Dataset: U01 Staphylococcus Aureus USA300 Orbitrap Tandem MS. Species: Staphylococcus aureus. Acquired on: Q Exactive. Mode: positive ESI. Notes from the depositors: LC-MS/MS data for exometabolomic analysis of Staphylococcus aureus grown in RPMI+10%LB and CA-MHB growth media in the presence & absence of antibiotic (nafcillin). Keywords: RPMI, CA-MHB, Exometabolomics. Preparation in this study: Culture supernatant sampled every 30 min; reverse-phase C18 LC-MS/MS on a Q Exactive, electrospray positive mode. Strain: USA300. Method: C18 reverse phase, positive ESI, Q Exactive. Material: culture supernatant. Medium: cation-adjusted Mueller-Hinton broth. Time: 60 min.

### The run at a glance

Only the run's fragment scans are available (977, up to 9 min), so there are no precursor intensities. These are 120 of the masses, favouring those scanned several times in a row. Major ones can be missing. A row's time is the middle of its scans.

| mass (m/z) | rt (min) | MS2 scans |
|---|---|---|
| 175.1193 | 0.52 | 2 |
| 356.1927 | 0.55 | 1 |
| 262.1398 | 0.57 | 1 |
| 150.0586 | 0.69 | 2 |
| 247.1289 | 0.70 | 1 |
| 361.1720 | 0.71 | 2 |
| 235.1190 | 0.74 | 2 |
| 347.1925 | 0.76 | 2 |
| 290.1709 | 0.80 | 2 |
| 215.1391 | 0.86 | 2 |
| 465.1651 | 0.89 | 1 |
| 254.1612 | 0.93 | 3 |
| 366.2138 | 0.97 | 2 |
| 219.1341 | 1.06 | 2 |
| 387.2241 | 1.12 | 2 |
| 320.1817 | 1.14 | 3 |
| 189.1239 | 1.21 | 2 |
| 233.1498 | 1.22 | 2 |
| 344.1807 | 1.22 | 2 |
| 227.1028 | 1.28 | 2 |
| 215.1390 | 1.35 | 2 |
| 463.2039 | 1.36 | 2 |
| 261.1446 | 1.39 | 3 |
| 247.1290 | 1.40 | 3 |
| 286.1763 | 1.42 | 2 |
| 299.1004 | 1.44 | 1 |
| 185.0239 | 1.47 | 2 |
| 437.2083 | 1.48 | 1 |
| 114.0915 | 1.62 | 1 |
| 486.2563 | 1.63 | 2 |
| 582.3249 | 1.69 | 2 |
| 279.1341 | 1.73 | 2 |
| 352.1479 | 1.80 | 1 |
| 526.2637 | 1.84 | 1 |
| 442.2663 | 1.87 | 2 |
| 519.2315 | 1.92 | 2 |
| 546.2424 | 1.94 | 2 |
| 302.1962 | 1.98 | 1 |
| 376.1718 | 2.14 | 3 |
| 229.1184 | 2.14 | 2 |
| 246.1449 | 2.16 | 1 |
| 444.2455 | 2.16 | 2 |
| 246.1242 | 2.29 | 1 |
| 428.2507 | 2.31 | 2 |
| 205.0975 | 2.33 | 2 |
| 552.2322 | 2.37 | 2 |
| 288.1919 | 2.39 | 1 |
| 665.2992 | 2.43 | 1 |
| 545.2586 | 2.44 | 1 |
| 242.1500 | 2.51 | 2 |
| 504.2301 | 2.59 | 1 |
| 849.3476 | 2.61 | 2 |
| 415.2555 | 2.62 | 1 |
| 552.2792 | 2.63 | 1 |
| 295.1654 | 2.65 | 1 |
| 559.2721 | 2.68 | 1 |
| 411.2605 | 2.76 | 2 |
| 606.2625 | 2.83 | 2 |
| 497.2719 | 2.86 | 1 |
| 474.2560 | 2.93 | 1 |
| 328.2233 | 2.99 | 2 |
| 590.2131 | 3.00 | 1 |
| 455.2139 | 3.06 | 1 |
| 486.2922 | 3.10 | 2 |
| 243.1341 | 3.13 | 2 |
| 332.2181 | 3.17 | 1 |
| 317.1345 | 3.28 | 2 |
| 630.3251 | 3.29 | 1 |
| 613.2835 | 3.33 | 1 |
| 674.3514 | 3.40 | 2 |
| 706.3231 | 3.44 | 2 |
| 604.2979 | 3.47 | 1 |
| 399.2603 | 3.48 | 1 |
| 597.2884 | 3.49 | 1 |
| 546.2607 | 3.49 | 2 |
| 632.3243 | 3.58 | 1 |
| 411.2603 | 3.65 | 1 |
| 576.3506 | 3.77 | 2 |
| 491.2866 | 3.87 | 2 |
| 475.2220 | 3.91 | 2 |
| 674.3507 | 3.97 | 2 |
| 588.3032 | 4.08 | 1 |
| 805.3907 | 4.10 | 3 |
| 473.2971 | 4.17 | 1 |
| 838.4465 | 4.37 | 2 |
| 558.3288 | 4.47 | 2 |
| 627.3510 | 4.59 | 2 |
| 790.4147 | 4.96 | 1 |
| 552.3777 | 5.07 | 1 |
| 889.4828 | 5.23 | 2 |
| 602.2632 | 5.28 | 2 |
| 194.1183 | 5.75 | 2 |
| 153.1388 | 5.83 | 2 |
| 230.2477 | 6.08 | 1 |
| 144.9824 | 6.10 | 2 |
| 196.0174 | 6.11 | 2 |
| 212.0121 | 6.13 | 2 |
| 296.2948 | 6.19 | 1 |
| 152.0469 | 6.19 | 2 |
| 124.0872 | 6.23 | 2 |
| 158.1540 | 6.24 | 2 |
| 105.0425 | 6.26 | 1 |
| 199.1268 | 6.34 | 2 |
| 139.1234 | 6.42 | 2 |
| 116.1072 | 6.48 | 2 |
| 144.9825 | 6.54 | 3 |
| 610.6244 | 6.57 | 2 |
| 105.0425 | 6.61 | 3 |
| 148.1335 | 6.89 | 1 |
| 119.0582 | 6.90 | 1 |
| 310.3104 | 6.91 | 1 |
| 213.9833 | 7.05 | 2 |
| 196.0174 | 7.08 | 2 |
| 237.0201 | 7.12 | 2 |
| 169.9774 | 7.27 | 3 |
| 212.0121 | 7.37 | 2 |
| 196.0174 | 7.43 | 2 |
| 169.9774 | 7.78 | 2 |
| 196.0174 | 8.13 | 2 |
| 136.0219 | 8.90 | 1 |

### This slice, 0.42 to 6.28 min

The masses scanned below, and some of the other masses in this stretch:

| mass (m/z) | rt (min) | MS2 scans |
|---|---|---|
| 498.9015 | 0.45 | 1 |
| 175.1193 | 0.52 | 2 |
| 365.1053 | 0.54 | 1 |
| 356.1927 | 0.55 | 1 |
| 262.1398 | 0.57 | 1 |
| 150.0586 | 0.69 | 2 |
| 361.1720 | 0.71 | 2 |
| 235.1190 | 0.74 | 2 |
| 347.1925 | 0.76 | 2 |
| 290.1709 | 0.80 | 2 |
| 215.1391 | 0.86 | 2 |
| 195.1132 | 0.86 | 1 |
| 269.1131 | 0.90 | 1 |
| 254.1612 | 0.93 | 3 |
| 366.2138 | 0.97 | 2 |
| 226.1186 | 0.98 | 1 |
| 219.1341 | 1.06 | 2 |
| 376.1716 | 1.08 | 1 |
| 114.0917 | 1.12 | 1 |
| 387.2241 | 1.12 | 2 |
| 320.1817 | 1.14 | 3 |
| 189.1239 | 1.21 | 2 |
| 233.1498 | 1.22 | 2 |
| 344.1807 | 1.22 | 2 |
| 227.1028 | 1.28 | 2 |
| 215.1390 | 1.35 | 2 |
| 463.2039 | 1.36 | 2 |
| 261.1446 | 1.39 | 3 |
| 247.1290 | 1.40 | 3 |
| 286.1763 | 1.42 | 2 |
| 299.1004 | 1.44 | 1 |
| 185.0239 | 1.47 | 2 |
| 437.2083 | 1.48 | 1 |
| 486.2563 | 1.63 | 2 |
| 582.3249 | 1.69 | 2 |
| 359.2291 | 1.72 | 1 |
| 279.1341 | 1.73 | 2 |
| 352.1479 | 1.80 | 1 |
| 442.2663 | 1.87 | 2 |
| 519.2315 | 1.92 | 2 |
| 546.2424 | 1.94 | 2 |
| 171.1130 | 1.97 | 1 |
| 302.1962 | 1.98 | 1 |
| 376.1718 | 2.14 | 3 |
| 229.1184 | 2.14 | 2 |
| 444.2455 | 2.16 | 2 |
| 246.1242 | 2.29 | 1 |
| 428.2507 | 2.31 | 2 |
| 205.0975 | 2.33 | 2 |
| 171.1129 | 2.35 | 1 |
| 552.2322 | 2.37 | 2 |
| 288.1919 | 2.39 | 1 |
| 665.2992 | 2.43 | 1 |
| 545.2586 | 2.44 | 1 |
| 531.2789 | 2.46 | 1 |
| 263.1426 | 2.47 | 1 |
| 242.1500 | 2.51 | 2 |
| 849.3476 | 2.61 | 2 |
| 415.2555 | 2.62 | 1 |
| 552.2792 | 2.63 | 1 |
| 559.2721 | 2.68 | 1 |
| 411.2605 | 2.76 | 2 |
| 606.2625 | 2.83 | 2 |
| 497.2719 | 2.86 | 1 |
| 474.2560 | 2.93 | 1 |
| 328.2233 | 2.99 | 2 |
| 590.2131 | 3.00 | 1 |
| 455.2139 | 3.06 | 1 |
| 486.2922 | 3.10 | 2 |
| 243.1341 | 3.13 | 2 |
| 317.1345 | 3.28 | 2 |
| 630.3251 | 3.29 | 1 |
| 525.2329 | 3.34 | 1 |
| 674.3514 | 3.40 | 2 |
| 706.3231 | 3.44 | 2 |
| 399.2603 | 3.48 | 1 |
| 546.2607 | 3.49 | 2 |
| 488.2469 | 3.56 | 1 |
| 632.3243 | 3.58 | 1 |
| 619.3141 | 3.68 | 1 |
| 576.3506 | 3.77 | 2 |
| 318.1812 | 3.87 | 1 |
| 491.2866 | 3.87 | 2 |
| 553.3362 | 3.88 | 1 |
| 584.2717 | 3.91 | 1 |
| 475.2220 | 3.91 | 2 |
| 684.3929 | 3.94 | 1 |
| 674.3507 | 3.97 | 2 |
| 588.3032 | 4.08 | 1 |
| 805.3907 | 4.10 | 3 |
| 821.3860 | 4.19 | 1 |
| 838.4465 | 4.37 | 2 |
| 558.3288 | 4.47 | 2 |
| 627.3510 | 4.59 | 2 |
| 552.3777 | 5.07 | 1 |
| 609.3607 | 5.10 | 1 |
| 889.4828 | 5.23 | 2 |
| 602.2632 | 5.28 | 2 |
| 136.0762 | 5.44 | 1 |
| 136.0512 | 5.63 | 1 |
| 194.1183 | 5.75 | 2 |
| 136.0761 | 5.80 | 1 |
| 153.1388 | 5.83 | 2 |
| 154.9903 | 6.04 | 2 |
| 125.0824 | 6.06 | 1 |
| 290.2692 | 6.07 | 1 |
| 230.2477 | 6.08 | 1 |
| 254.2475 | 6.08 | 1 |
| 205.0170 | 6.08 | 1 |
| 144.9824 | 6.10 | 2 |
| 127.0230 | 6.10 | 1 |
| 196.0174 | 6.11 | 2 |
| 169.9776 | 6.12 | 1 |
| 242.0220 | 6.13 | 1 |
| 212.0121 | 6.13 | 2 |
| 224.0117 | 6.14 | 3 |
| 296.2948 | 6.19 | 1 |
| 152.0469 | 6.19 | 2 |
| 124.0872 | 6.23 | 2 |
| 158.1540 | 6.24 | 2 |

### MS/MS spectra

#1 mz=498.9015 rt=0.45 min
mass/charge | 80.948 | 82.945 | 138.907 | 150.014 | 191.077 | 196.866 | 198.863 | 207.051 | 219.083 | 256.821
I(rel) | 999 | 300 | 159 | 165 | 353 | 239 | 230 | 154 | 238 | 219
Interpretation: Reads as salt cluster ion. This scan alone may not settle the call.

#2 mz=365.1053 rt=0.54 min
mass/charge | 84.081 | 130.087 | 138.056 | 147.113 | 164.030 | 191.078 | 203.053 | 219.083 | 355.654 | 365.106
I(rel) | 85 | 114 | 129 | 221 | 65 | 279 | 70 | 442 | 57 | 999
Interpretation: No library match. Formula: undetermined. Losses from the precursor: C6H10O5 to 203.053. Small ions: 147.113 C6H15N2O2+, 138.056 C7H8NO2+, 130.087 C6H12NO2+, 84.081 C5H10N+.

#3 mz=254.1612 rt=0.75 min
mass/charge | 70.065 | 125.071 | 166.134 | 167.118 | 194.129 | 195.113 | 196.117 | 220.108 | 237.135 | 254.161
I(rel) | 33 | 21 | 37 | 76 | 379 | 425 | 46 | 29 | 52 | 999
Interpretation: [M+H]+ of C11H19N5O2; a weak lead is Verpacamide A, NC(N)=NCCCC1NC(=O)C2CCCN2C1=O or something close to it.
Peak formulas, by exact mass:
  m/z 254.161 C11H20N5O2+ precursor
  m/z 237.135 C11H17N4O2+ (NH3 lost)
  m/z 195.113 C10H15N2O2+ (CH5N3 lost)
  m/z 194.129 C10H16N3O+ (CH4N2O lost)
  m/z 167.118 C9H15N2O+ (C2H5N3O lost)
  m/z 166.134 C9H16N3+ (C2H4N2O2 lost)
  m/z 125.071 C6H9N2O+
  m/z 70.065 C4H8N+

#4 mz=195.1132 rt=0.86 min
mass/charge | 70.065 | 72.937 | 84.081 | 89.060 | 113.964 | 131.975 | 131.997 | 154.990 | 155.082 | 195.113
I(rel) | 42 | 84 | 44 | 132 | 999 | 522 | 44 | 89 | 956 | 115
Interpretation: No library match. Formula: undetermined. Small ions: 155.082 C7H11N2O2+, 89.060 C4H9O2+.

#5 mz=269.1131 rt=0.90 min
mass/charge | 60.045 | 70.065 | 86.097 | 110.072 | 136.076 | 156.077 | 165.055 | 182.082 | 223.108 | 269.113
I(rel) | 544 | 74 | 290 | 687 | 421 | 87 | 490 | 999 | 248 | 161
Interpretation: [M+H]+ of C12H16N2O5; a weak lead is Ser-Tyr, NC(CO)C(=O)NC(Cc1ccc(O)cc1)C(=O)O or something close to it.
Peak formulas, by exact mass:
  m/z 269.113 C12H17N2O5+ precursor
  m/z 223.108 C11H15N2O3+ (CH2O2 lost)
  m/z 182.082 C9H12NO3+ (C3H5NO2 lost)
  m/z 165.055 C9H9O3+
  m/z 136.076 C8H10NO+
  m/z 86.097 C5H12N+
  m/z 70.065 C4H8N+
  m/z 60.045 C2H6NO+

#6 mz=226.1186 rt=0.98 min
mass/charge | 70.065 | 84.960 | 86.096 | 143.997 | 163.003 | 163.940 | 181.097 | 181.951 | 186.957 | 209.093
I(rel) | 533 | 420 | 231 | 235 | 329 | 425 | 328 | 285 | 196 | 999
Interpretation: Likely formula C10H15N3O3 ([M+H]+, ion C10H16N3O3+). Some main peaks are unassigned, so the spectrum may be mixed.

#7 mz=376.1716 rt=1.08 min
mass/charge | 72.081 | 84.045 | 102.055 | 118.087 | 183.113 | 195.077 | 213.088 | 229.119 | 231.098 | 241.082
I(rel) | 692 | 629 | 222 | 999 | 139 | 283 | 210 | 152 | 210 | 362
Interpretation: [M+H]+ of C15H25N3O8; a weak lead is Glu-Glu-Val, CC(C)C(NC(=O)C(CCC(=O)O)NC(=O)C(N)CCC(=O)O)C(=O)O or something close to it. Likely class: Polypeptides.
Peak formulas, by exact mass:
  m/z 241.082 C10H13N2O5+
  m/z 231.098 C9H15N2O5+
  m/z 229.119 C10H17N2O4+
  m/z 213.088 C9H13N2O4+
  m/z 195.077 C9H11N2O3+
  m/z 183.113 C9H15N2O2+
  m/z 118.087 C5H12NO2+
  m/z 102.055 C4H8NO2+
  m/z 84.045 C4H6NO+
  m/z 72.081 C4H10N+

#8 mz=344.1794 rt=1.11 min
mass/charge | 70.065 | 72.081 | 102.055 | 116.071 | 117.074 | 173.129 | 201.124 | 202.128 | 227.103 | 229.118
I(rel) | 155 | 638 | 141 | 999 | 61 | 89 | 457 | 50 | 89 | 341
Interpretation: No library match. Ranked ion formulas (unconfirmed): C13H27N3NaO6+ 0.14. Small ions: 173.129 C8H17N2O2+, 116.071 C5H10NO2+, 102.055 C4H8NO2+, 72.081 C4H10N+, 70.065 C4H8N+.

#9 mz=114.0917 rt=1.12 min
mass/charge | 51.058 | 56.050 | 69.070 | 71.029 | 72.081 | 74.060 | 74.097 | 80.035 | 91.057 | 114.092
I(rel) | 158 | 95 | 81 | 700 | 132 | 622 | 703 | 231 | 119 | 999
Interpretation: Likely formula C6H11NO ([M+H]+, ion C6H12NO+).
Peak formulas, by exact mass:
  m/z 114.092 C6H12NO+ precursor
  m/z 74.060 C3H8NO+ (C3H4 lost)
  m/z 72.081 C4H10N+ (C2H2O lost)
  m/z 69.070 C5H9+ (CH3NO lost)
  m/z 56.050 C3H6N+ (C3H6O lost)

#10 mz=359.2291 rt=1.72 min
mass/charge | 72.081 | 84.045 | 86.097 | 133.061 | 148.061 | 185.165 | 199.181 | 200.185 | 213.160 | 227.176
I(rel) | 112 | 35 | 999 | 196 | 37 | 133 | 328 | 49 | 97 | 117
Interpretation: [M+H]+ of C16H30N4O5; a weak lead is Ile-Leu-Asn, CCC(C)C(N)C(=O)NC(CC(C)C)C(=O)NC(CC(N)=O)C(=O)O or something close to it.
Structure candidates for C16H30N4O5 [M+H]+, most likely first:
  11% Ile-Leu-Asn, CCC(C)C(N)C(=O)NC(CC(C)C)C(=O)NC(CC(N)=O)C(=O)O
  6% Leu-Leu-Asn, CC(C)CC(N)C(=O)NC(CC(C)C)C(=O)NC(CC(N)=O)C(=O)O
  5% Leu-Ile-Asn, CCC(C)C(NC(=O)C(N)CC(C)C)C(=O)NC(CC(N)=O)C(=O)O
  5% Ile-Ile-Asn, CCC(C)C(N)C(=O)NC(C(=O)NC(CC(N)=O)C(=O)O)C(C)CC
  73% other
Peak formulas, by exact mass:
  m/z 227.176 C12H23N2O2+
  m/z 213.160 C11H21N2O2+
  m/z 199.181 C11H23N2O+
  m/z 185.165 C10H21N2O+
  m/z 133.061 C4H9N2O3+
  m/z 86.097 C5H12N+
  m/z 72.081 C4H10N+

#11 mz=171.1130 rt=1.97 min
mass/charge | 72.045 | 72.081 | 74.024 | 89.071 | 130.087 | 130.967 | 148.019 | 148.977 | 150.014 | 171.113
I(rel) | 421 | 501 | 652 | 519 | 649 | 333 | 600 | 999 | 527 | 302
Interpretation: Composition C8H15N2O2+; not identified further.
Peak formulas, by exact mass:
  m/z 171.113 C8H15N2O2+ precursor
  m/z 130.087 C6H12NO2+ (C2H3N lost)
  m/z 89.071 C3H9N2O+ (C5H6O lost)
  m/z 74.024 C2H4NO2+ (C6H11N lost)
  m/z 72.081 C4H10N+ (C4H5NO2 lost)
  m/z 72.045 C3H6NO+ (C5H9NO lost)

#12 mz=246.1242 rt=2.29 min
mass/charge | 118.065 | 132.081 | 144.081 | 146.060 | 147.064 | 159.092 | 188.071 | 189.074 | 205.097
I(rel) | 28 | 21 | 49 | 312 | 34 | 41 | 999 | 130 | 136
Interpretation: Likely formula C13H15N3O2 ([M+H]+, ion C13H16N3O2+). Likely class: Carboxylic acids and derivatives.
Structure candidates for C13H15N3O2 [M+H]+, most likely first:
  14% C=C(N)NC(Cc1c[nH]c2ccccc12)C(=O)O (in silico)
  86% other
Peak formulas, by exact mass:
  m/z 205.097 C11H13N2O2+ (C2H3N lost)
  m/z 188.071 C11H10NO2+ (C2H6N2 lost)
  m/z 159.092 C10H11N2+ (C3H5NO2 lost)
  m/z 146.060 C9H8NO+
  m/z 144.081 C10H10N+

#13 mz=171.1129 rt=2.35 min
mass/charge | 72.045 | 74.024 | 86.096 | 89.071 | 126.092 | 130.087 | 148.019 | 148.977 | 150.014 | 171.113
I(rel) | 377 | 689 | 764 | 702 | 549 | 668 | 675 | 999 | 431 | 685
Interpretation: Composition C8H15N2O2+; not identified further.
Peak formulas, by exact mass:
  m/z 171.113 C8H15N2O2+ precursor
  m/z 130.087 C6H12NO2+ (C2H3N lost)
  m/z 126.092 C7H12NO+ (CH3NO lost)
  m/z 89.071 C3H9N2O+ (C5H6O lost)
  m/z 86.096 C5H12N+ (C3H3NO2 lost)
  m/z 74.024 C2H4NO2+ (C6H11N lost)
  m/z 72.045 C3H6NO+ (C5H9NO lost)

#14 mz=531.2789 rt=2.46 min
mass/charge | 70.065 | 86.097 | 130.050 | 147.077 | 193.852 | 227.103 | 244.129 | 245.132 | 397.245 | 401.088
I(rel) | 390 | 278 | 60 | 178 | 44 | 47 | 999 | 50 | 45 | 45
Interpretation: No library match. Formula: undetermined. Small ions: 147.077 C5H11N2O3+, 130.050 C5H8NO3+, 86.097 C5H12N+, 70.065 C4H8N+.

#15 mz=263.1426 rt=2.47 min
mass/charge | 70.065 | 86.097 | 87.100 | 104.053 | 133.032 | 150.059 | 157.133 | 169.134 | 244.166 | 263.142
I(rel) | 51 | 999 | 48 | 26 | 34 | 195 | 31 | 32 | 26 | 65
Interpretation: Likely formula C11H22N2O3S ([M+H]+, ion C11H23N2O3S+).
Structure candidates for C11H22N2O3S [M+H]+, most likely first:
  17% Leu-met, CSCCC(NC(=O)C(N)CC(C)C)C(=O)O
  7% H-Ile-Met-OH, CCC(C)C(N)C(=O)NC(CCSC)C(=O)O
  76% other
Peak formulas, by exact mass:
  m/z 263.142 C11H23N2O3S+ precursor
  m/z 150.059 C5H12NO2S+
  m/z 86.097 C5H12N+
  m/z 70.065 C4H8N+

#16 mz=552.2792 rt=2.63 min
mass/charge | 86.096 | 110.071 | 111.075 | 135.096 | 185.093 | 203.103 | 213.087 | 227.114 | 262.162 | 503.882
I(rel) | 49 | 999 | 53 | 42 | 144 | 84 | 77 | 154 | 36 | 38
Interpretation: Ion formula probably C24H38N7O8+.
Peak formulas, by exact mass:
  m/z 227.114 C9H15N4O3+
  m/z 213.087 C9H13N2O4+
  m/z 185.093 C8H13N2O3+
  m/z 110.071 C5H8N3+
  m/z 86.096 C5H12N+

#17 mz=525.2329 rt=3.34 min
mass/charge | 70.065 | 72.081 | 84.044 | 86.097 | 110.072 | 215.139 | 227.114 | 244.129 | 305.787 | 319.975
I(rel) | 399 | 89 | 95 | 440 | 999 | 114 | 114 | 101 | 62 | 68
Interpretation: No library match. Formula: undetermined. Small ions: 110.072 C5H8N3+, 86.097 C5H12N+, 84.044 C4H6NO+, 72.081 C4H10N+, 70.065 C4H8N+.

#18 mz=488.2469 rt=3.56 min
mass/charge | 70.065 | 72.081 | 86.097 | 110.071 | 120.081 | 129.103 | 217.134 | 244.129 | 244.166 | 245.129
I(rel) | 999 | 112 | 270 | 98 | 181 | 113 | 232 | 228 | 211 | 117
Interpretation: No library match. Formula: undetermined. Small ions: 129.103 C6H13N2O+, 120.081 C8H10N+, 110.071 C5H8N3+, 86.097 C5H12N+, 72.081 C4H10N+, 70.065 C4H8N+.

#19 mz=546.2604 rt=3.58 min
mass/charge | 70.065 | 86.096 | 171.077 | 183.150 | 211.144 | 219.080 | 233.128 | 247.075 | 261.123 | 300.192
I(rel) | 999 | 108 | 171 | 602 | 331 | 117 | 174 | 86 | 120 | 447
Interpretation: Likely formula C23H39N5O8S ([M+H]+, ion C23H40N5O8S+).
Peak formulas, by exact mass:
  m/z 300.192 C14H26N3O4+
  m/z 261.123 C14H17N2O3+
  m/z 247.075 C9H15N2O4S+
  m/z 233.128 C13H17N2O2+
  m/z 211.144 C11H19N2O2+
  m/z 183.150 C10H19N2O+
  m/z 171.077 C7H11N2O3+
  m/z 86.096 C5H12N+
  m/z 70.065 C4H8N+

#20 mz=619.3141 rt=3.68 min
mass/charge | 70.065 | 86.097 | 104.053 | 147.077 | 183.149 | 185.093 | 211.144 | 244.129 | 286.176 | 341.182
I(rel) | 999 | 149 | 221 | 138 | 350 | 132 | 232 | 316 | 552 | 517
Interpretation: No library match. Formula: undetermined. Small ions: 147.077 C5H11N2O3+, 86.097 C5H12N+, 70.065 C4H8N+.

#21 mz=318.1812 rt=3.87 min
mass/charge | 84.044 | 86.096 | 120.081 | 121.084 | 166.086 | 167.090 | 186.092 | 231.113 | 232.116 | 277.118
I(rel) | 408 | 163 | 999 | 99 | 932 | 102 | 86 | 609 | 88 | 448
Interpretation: Ion formula probably C17H24N3O3+.
Peak formulas, by exact mass:
  m/z 231.113 C13H15N2O2+ (C4H9NO lost)
  m/z 186.092 C12H12NO+
  m/z 166.086 C9H12NO2+
  m/z 120.081 C8H10N+
  m/z 86.096 C5H12N+
  m/z 84.044 C4H6NO+

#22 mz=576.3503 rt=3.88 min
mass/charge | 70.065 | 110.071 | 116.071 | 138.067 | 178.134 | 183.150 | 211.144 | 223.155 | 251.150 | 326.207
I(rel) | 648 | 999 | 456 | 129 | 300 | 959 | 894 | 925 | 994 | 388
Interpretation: Likely formula C28H45N7O6 ([M+H]+, ion C28H46N7O6+).
Peak formulas, by exact mass:
  m/z 326.207 C16H28N3O4+
  m/z 211.144 C11H19N2O2+
  m/z 183.150 C10H19N2O+
  m/z 178.134 C10H16N3+
  m/z 138.067 C6H8N3O+
  m/z 116.071 C5H10NO2+
  m/z 110.071 C5H8N3+
  m/z 70.065 C4H8N+

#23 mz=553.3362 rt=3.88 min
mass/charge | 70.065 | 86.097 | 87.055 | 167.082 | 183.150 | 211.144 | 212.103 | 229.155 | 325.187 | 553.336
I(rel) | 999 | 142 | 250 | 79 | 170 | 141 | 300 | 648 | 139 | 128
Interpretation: Likely formula C26H44N6O7 ([M+H]+, ion C26H45N6O7+).
Peak formulas, by exact mass:
  m/z 553.336 C26H45N6O7+ precursor
  m/z 325.187 C15H25N4O4+
  m/z 229.155 C11H21N2O3+
  m/z 212.103 C9H14N3O3+
  m/z 211.144 C11H19N2O2+
  m/z 183.150 C10H19N2O+
  m/z 167.082 C8H11N2O2+
  m/z 87.055 C3H7N2O+
  m/z 86.097 C5H12N+
  m/z 70.065 C4H8N+

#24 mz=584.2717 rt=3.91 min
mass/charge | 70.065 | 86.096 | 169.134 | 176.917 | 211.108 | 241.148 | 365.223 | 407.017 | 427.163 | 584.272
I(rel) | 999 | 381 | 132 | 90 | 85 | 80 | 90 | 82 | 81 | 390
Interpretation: Likely formula C24H43N5O8S ([M+Na]+, ion C24H43N5NaO8S+). Another ion of the same compound would help confirm this.
Peak formulas, by exact mass:
  m/z 584.272 C24H43N5NaO8S+ precursor
  m/z 427.163 C16H28N4NaO6S+
  m/z 241.148 C11H21N4S+
  m/z 211.108 C10H15N2O3+
  m/z 169.134 C9H17N2O+
  m/z 86.096 C5H12N+
  m/z 70.065 C4H8N+

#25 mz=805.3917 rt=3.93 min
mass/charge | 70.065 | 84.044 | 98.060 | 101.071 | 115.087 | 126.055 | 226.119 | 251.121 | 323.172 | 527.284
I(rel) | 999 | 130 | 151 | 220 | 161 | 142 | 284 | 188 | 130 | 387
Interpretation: Likely formula C37H56N8O10S ([M+H]+, ion C37H57N8O10S+).
Structure candidates for C37H56N8O10S [M+H]+, most likely first:
  19% CSCCC(N)C(=O)NC(Cc1ccccc1)C(=O)N1CCCC1C(=O)N1CCCC1C(=O)NC(CCC(N)=O)C(=O)NC(CO)C(=O)NC(C(=O)O)C(C)C (in silico)
  81% other
Peak formulas, by exact mass:
  m/z 323.172 C15H23N4O4+
  m/z 226.119 C10H16N3O3+
  m/z 126.055 C6H8NO2+
  m/z 115.087 C5H11N2O+
  m/z 101.071 C4H9N2O+
  m/z 98.060 C5H8NO+
  m/z 84.044 C4H6NO+
  m/z 70.065 C4H8N+

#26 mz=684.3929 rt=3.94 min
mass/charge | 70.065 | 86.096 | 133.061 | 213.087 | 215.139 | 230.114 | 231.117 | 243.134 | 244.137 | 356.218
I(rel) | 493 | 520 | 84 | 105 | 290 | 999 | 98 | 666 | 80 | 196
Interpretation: Likely formula C31H53N7O10 ([M+H]+, ion C31H54N7O10+).
Peak formulas, by exact mass:
  m/z 356.218 C17H30N3O5+
  m/z 243.134 C11H19N2O4+
  m/z 230.114 C9H16N3O4+
  m/z 215.139 C10H19N2O3+
  m/z 213.087 C9H13N2O4+
  m/z 133.061 C4H9N2O3+
  m/z 86.096 C5H12N+
  m/z 70.065 C4H8N+

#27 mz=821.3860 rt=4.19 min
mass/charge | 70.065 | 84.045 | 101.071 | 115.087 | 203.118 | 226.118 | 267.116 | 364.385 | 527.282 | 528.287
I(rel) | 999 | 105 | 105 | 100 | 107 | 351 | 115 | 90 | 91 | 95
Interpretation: Ion formula probably C37H57N8O11S+.
Peak formulas, by exact mass:
  m/z 226.118 C10H16N3O3+
  m/z 203.118 C12H15N2O+
  m/z 115.087 C5H11N2O+
  m/z 101.071 C4H9N2O+
  m/z 84.045 C4H6NO+
  m/z 70.065 C4H8N+

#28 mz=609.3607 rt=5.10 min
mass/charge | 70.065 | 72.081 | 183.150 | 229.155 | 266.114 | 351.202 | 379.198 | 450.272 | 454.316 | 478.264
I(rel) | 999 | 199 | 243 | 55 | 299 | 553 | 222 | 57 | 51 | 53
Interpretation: Likely formula C29H48N6O8 ([M+H]+, ion C29H49N6O8+).
Peak formulas, by exact mass:
  m/z 450.272 C22H36N5O5+
  m/z 379.198 C18H27N4O5+
  m/z 266.114 C12H16N3O4+
  m/z 229.155 C11H21N2O3+
  m/z 183.150 C10H19N2O+
  m/z 72.081 C4H10N+
  m/z 70.065 C4H8N+

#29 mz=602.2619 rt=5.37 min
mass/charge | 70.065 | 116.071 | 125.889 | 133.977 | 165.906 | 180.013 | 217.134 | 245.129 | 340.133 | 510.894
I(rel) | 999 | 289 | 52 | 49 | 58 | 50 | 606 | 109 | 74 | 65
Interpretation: Likely formula C29H39N5O7S ([M+H]+, ion C29H40N5O7S+). Likely class: Polypeptides.
Structure candidates for C29H39N5O7S [M+H]+, most likely first:
  21% CSCCC(NC(=O)C1CCC(=O)N1)C(=O)N1CCCC1C(=O)NC(Cc1ccccc1)C(=O)N1CCCC1C(=O)O (in silico)
  79% other
Peak formulas, by exact mass:
  m/z 340.133 C15H22N3O4S+
  m/z 245.129 C14H17N2O2+
  m/z 217.134 C13H17N2O+
  m/z 116.071 C5H10NO2+
  m/z 70.065 C4H8N+

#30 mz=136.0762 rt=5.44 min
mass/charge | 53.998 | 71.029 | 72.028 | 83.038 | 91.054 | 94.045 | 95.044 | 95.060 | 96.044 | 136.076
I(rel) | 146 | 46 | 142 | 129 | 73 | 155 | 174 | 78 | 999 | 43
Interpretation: Composition C8H10NO+; not identified further.
Peak formulas, by exact mass:
  m/z 136.076 C8H10NO+ precursor
  m/z 96.044 C5H6NO+ (C3H4 lost)
  m/z 91.054 C7H7+ (CH3NO lost)
  m/z 53.998 C2NO+ (C6H10 lost)

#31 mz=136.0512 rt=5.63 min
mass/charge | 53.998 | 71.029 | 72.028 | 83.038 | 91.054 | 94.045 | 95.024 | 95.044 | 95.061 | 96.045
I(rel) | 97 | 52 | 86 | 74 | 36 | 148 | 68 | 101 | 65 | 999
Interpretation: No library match. Formula: undetermined. Small ions: 95.024 C4H3N2O+.

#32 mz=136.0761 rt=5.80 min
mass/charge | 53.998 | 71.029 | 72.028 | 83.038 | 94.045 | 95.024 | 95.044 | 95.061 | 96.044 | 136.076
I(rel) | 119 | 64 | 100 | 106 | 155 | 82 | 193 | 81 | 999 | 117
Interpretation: Composition C8H10NO+; not identified further.
Peak formulas, by exact mass:
  m/z 136.076 C8H10NO+ precursor
  m/z 96.044 C5H6NO+ (C3H4 lost)
  m/z 53.998 C2NO+ (C6H10 lost)

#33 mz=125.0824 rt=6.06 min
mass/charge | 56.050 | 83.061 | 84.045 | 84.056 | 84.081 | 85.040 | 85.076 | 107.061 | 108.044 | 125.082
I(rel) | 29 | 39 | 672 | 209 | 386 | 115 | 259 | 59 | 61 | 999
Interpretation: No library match. Formula: undetermined. Small ions: 84.081 C5H10N+, 84.056 C3H6N3+, 84.045 C4H6NO+, 83.061 C4H7N2+.

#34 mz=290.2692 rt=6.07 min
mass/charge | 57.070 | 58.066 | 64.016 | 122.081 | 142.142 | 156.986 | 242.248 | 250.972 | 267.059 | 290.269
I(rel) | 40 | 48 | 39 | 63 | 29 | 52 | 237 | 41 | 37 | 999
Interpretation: Likely formula C16H35NO3 ([M+H]+, ion C16H36NO3+).
Structure candidates for C16H32O3 [M+NH4]+, most likely first:
  18% 16-hydroxypalmitic acid, O=C(O)CCCCCCCCCCCCCCCO
  5% hydroxyhexadecanoate, CCCCCCCCCCCCCCC(O)C(=O)O
  77% other
Peak formulas, by exact mass:
  m/z 290.269 C16H36NO3+ precursor
  m/z 242.248 C15H32NO+ (CH4O2 lost)
  m/z 122.081 C4H12NO3+
  m/z 58.066 C3H8N+
  m/z 57.070 C4H9+

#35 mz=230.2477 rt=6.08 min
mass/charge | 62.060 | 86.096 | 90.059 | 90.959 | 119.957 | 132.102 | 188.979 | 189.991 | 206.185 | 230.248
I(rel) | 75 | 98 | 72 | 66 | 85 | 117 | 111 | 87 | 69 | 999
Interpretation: Composition C14H32NO+; not identified further. This scan alone may not settle the call.

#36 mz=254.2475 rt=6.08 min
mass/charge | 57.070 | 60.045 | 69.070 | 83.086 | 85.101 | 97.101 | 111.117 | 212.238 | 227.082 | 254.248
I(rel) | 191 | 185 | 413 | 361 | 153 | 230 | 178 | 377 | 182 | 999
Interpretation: Likely formula C16H31NO ([M+H]+, ion C16H32NO+).
Peak formulas, by exact mass:
  m/z 254.248 C16H32NO+ precursor
  m/z 212.238 C14H30N+ (C2H2O lost)
  m/z 111.117 C8H15+
  m/z 97.101 C7H13+
  m/z 85.101 C6H13+
  m/z 83.086 C6H11+
  m/z 69.070 C5H9+
  m/z 60.045 C2H6NO+
  m/z 57.070 C4H9+

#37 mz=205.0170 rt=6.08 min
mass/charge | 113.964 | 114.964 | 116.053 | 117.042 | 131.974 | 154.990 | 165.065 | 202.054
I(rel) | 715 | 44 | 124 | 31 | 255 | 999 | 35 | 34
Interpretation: Likely iron adduct ion: FeC7H9N4+.

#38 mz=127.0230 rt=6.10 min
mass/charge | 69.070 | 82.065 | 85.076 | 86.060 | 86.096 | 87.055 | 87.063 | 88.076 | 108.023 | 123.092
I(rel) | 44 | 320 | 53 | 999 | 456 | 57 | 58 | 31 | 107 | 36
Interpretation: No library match. Formula: undetermined.

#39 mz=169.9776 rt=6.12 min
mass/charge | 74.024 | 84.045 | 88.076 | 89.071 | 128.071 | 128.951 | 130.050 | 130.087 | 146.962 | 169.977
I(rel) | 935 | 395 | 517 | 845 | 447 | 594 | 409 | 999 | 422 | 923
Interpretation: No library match. Formula: undetermined. Small ions: 74.024 C2H4NO2+.

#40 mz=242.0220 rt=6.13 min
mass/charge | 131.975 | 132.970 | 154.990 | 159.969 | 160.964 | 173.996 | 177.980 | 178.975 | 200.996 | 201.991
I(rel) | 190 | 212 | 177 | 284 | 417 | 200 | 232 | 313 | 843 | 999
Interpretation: Likely iron adduct ion: FeC7H12N3O3+.

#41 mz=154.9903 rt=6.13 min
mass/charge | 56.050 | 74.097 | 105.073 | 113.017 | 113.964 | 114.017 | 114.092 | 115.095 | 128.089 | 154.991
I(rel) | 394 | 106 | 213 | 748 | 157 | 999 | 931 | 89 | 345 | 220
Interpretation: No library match. Formula: undetermined.

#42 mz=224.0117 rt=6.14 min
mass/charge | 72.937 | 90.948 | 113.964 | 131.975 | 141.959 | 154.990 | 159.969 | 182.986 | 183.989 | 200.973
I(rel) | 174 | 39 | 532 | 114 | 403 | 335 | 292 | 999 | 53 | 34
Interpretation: Reads as inorganic or metal-containing ion.

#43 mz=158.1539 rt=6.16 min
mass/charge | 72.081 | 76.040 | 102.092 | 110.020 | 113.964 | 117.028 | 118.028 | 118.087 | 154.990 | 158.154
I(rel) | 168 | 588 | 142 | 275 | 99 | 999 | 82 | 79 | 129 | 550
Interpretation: Likely formula C9H19NO ([M+H]+, ion C9H20NO+). Some main peaks are unassigned, so the spectrum may be mixed.

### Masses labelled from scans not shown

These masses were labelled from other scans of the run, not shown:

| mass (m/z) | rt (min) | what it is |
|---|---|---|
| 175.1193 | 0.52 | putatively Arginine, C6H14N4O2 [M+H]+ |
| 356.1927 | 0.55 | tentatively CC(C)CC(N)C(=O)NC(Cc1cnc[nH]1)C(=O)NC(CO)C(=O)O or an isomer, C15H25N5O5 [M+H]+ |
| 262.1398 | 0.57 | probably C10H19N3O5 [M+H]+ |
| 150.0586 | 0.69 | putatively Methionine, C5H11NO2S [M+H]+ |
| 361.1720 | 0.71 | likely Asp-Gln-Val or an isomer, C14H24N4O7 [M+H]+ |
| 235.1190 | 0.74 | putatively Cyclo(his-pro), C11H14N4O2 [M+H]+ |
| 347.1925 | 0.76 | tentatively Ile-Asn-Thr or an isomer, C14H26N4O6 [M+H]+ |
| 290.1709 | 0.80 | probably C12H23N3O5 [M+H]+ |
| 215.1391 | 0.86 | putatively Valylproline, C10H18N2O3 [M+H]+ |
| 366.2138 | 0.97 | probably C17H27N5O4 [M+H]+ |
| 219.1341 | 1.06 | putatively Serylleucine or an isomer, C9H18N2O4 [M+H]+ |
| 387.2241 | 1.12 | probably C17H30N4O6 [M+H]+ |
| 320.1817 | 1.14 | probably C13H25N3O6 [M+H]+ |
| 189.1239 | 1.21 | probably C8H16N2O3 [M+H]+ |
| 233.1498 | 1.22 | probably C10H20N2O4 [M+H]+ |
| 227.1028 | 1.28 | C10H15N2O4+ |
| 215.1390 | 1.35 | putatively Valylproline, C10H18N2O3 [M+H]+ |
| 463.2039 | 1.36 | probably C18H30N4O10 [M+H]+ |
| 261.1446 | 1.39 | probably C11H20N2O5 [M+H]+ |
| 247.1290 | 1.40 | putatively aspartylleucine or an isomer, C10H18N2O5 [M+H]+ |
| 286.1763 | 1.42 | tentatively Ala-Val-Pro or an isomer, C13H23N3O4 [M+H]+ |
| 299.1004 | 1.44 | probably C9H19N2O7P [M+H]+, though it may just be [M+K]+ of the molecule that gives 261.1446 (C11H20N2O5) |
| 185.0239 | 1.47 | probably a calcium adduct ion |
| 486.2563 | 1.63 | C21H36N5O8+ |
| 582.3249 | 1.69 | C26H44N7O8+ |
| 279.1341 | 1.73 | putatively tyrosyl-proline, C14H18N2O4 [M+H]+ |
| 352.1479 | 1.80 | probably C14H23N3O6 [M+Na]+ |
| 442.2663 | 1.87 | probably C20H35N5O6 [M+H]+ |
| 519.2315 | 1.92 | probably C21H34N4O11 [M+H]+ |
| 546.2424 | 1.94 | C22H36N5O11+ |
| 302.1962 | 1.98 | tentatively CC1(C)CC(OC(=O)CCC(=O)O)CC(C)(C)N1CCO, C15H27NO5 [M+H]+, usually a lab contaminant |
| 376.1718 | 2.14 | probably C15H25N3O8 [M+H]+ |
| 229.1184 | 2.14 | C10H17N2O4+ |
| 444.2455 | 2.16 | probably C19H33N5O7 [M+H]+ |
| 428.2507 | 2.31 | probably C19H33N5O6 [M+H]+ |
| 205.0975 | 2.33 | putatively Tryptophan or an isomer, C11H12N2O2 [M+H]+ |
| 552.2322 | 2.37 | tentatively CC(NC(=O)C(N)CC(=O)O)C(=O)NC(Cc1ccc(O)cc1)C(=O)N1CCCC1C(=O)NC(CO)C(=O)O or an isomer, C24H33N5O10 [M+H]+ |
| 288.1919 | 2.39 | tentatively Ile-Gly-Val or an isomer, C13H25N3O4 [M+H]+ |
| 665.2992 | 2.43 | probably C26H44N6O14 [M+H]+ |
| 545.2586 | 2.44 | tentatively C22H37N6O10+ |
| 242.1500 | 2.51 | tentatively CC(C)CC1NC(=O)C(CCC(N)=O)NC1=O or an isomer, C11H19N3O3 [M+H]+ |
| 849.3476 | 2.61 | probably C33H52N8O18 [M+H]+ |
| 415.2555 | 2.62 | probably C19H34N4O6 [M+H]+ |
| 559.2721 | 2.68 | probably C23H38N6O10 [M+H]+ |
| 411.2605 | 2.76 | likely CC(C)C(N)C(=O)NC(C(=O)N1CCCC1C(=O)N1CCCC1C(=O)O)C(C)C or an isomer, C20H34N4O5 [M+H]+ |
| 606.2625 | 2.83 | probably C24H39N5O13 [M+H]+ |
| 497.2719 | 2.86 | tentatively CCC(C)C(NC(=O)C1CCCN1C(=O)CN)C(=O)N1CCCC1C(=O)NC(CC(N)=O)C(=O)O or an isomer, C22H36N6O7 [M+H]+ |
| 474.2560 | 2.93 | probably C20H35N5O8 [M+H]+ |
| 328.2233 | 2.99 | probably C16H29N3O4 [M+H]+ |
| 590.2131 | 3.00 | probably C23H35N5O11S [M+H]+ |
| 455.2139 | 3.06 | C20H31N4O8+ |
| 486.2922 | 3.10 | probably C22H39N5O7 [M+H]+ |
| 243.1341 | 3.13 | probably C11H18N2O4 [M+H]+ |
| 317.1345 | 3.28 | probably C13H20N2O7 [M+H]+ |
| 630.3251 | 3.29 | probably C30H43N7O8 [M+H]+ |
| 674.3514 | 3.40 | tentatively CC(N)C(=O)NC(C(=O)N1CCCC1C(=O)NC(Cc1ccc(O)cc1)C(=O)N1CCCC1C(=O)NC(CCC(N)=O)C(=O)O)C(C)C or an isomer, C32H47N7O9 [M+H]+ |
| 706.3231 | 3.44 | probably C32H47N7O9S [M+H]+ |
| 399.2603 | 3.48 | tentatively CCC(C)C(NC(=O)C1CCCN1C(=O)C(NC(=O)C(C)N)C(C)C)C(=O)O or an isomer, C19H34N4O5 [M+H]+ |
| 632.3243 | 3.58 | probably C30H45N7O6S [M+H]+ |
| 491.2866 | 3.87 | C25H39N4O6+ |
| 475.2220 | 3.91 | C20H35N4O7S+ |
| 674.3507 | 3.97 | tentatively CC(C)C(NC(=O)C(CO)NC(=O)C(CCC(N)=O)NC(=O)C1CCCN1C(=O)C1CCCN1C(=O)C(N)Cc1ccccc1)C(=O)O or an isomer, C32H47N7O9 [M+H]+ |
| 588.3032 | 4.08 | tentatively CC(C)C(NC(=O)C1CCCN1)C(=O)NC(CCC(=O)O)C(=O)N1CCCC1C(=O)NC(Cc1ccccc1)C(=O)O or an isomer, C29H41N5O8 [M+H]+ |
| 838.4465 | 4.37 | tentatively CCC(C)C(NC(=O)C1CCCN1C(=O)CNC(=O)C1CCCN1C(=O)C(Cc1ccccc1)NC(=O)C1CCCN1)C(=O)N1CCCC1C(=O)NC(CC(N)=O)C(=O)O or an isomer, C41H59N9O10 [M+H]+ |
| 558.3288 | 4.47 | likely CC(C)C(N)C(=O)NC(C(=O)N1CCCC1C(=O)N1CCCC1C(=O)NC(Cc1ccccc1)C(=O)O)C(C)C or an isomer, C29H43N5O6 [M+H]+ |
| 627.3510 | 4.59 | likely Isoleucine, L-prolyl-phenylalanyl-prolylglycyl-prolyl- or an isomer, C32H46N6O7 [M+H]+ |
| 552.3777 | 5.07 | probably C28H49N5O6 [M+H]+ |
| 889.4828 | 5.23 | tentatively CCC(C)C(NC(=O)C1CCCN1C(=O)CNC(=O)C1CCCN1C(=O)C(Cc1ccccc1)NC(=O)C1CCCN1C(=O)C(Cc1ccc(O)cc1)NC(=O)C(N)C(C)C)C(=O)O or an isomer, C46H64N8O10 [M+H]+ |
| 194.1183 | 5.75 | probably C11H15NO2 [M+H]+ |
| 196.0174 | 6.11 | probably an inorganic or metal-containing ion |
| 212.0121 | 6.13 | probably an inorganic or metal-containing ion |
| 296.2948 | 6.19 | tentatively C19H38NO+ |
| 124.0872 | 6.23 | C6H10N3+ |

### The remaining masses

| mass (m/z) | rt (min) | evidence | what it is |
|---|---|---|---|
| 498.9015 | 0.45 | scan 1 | probably a salt cluster ion |
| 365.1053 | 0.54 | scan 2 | unassigned |
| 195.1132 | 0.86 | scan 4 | unassigned |
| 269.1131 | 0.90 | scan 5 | tentatively Ser-Tyr or an isomer, C12H16N2O5 [M+H]+ |
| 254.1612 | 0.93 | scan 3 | tentatively Verpacamide A or an isomer, C11H19N5O2 [M+H]+ |
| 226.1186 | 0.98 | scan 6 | probably C10H15N3O3 [M+H]+ (the spectrum may be mixed) |
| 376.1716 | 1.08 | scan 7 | tentatively Glu-Glu-Val or an isomer, C15H25N3O8 [M+H]+ |
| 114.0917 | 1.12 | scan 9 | probably C6H11NO [M+H]+ |
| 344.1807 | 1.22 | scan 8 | unassigned |
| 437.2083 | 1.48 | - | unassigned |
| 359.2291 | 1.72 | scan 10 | tentatively Ile-Leu-Asn or an isomer, C16H30N4O5 [M+H]+ |
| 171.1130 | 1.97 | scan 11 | C8H15N2O2+ |
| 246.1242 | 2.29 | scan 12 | probably C13H15N3O2 [M+H]+ |
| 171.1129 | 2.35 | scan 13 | C8H15N2O2+ |
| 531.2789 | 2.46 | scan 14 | unassigned |
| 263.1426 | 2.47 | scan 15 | probably C11H22N2O3S [M+H]+ |
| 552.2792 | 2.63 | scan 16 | tentatively C24H38N7O8+ |
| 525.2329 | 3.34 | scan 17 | unassigned |
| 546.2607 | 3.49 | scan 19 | probably C23H39N5O8S [M+H]+ |
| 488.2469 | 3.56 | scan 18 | unassigned |
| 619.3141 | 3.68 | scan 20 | unassigned |
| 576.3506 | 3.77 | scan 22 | probably C28H45N7O6 [M+H]+ |
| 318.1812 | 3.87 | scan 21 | tentatively C17H24N3O3+ |
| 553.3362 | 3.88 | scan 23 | probably C26H44N6O7 [M+H]+ |
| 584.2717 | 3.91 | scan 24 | probably C24H43N5O8S [M+Na]+ |
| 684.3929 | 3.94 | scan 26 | probably C31H53N7O10 [M+H]+ |
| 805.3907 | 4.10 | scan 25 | probably C37H56N8O10S [M+H]+ |
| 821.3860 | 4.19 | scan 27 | tentatively C37H57N8O11S+ |
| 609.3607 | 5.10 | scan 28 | probably C29H48N6O8 [M+H]+ |
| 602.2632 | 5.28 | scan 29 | probably C29H39N5O7S [M+H]+ |
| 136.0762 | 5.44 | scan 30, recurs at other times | C8H10NO+ (perhaps background, or a peak's tail) |
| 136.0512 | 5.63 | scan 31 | unassigned |
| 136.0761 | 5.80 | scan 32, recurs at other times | C8H10NO+ (perhaps background, or a peak's tail) |
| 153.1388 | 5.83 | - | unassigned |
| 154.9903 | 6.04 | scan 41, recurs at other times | unassigned (perhaps background, or a peak's tail) |
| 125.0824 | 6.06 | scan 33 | unassigned |
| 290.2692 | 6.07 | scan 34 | probably C16H35NO3 [M+H]+ |
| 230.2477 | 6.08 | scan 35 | probably C14H32NO+ |
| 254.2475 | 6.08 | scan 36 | probably C16H31NO [M+H]+ |
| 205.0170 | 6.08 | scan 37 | probably an iron adduct ion |
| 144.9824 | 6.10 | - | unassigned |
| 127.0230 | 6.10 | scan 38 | unassigned |
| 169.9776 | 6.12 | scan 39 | unassigned |
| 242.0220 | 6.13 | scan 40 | probably an iron adduct ion |
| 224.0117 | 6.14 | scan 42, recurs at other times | probably an inorganic or metal-containing ion (perhaps background, or a peak's tail) |
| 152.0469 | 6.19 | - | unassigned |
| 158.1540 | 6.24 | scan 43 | probably C9H19NO [M+H]+ (the spectrum may be mixed) |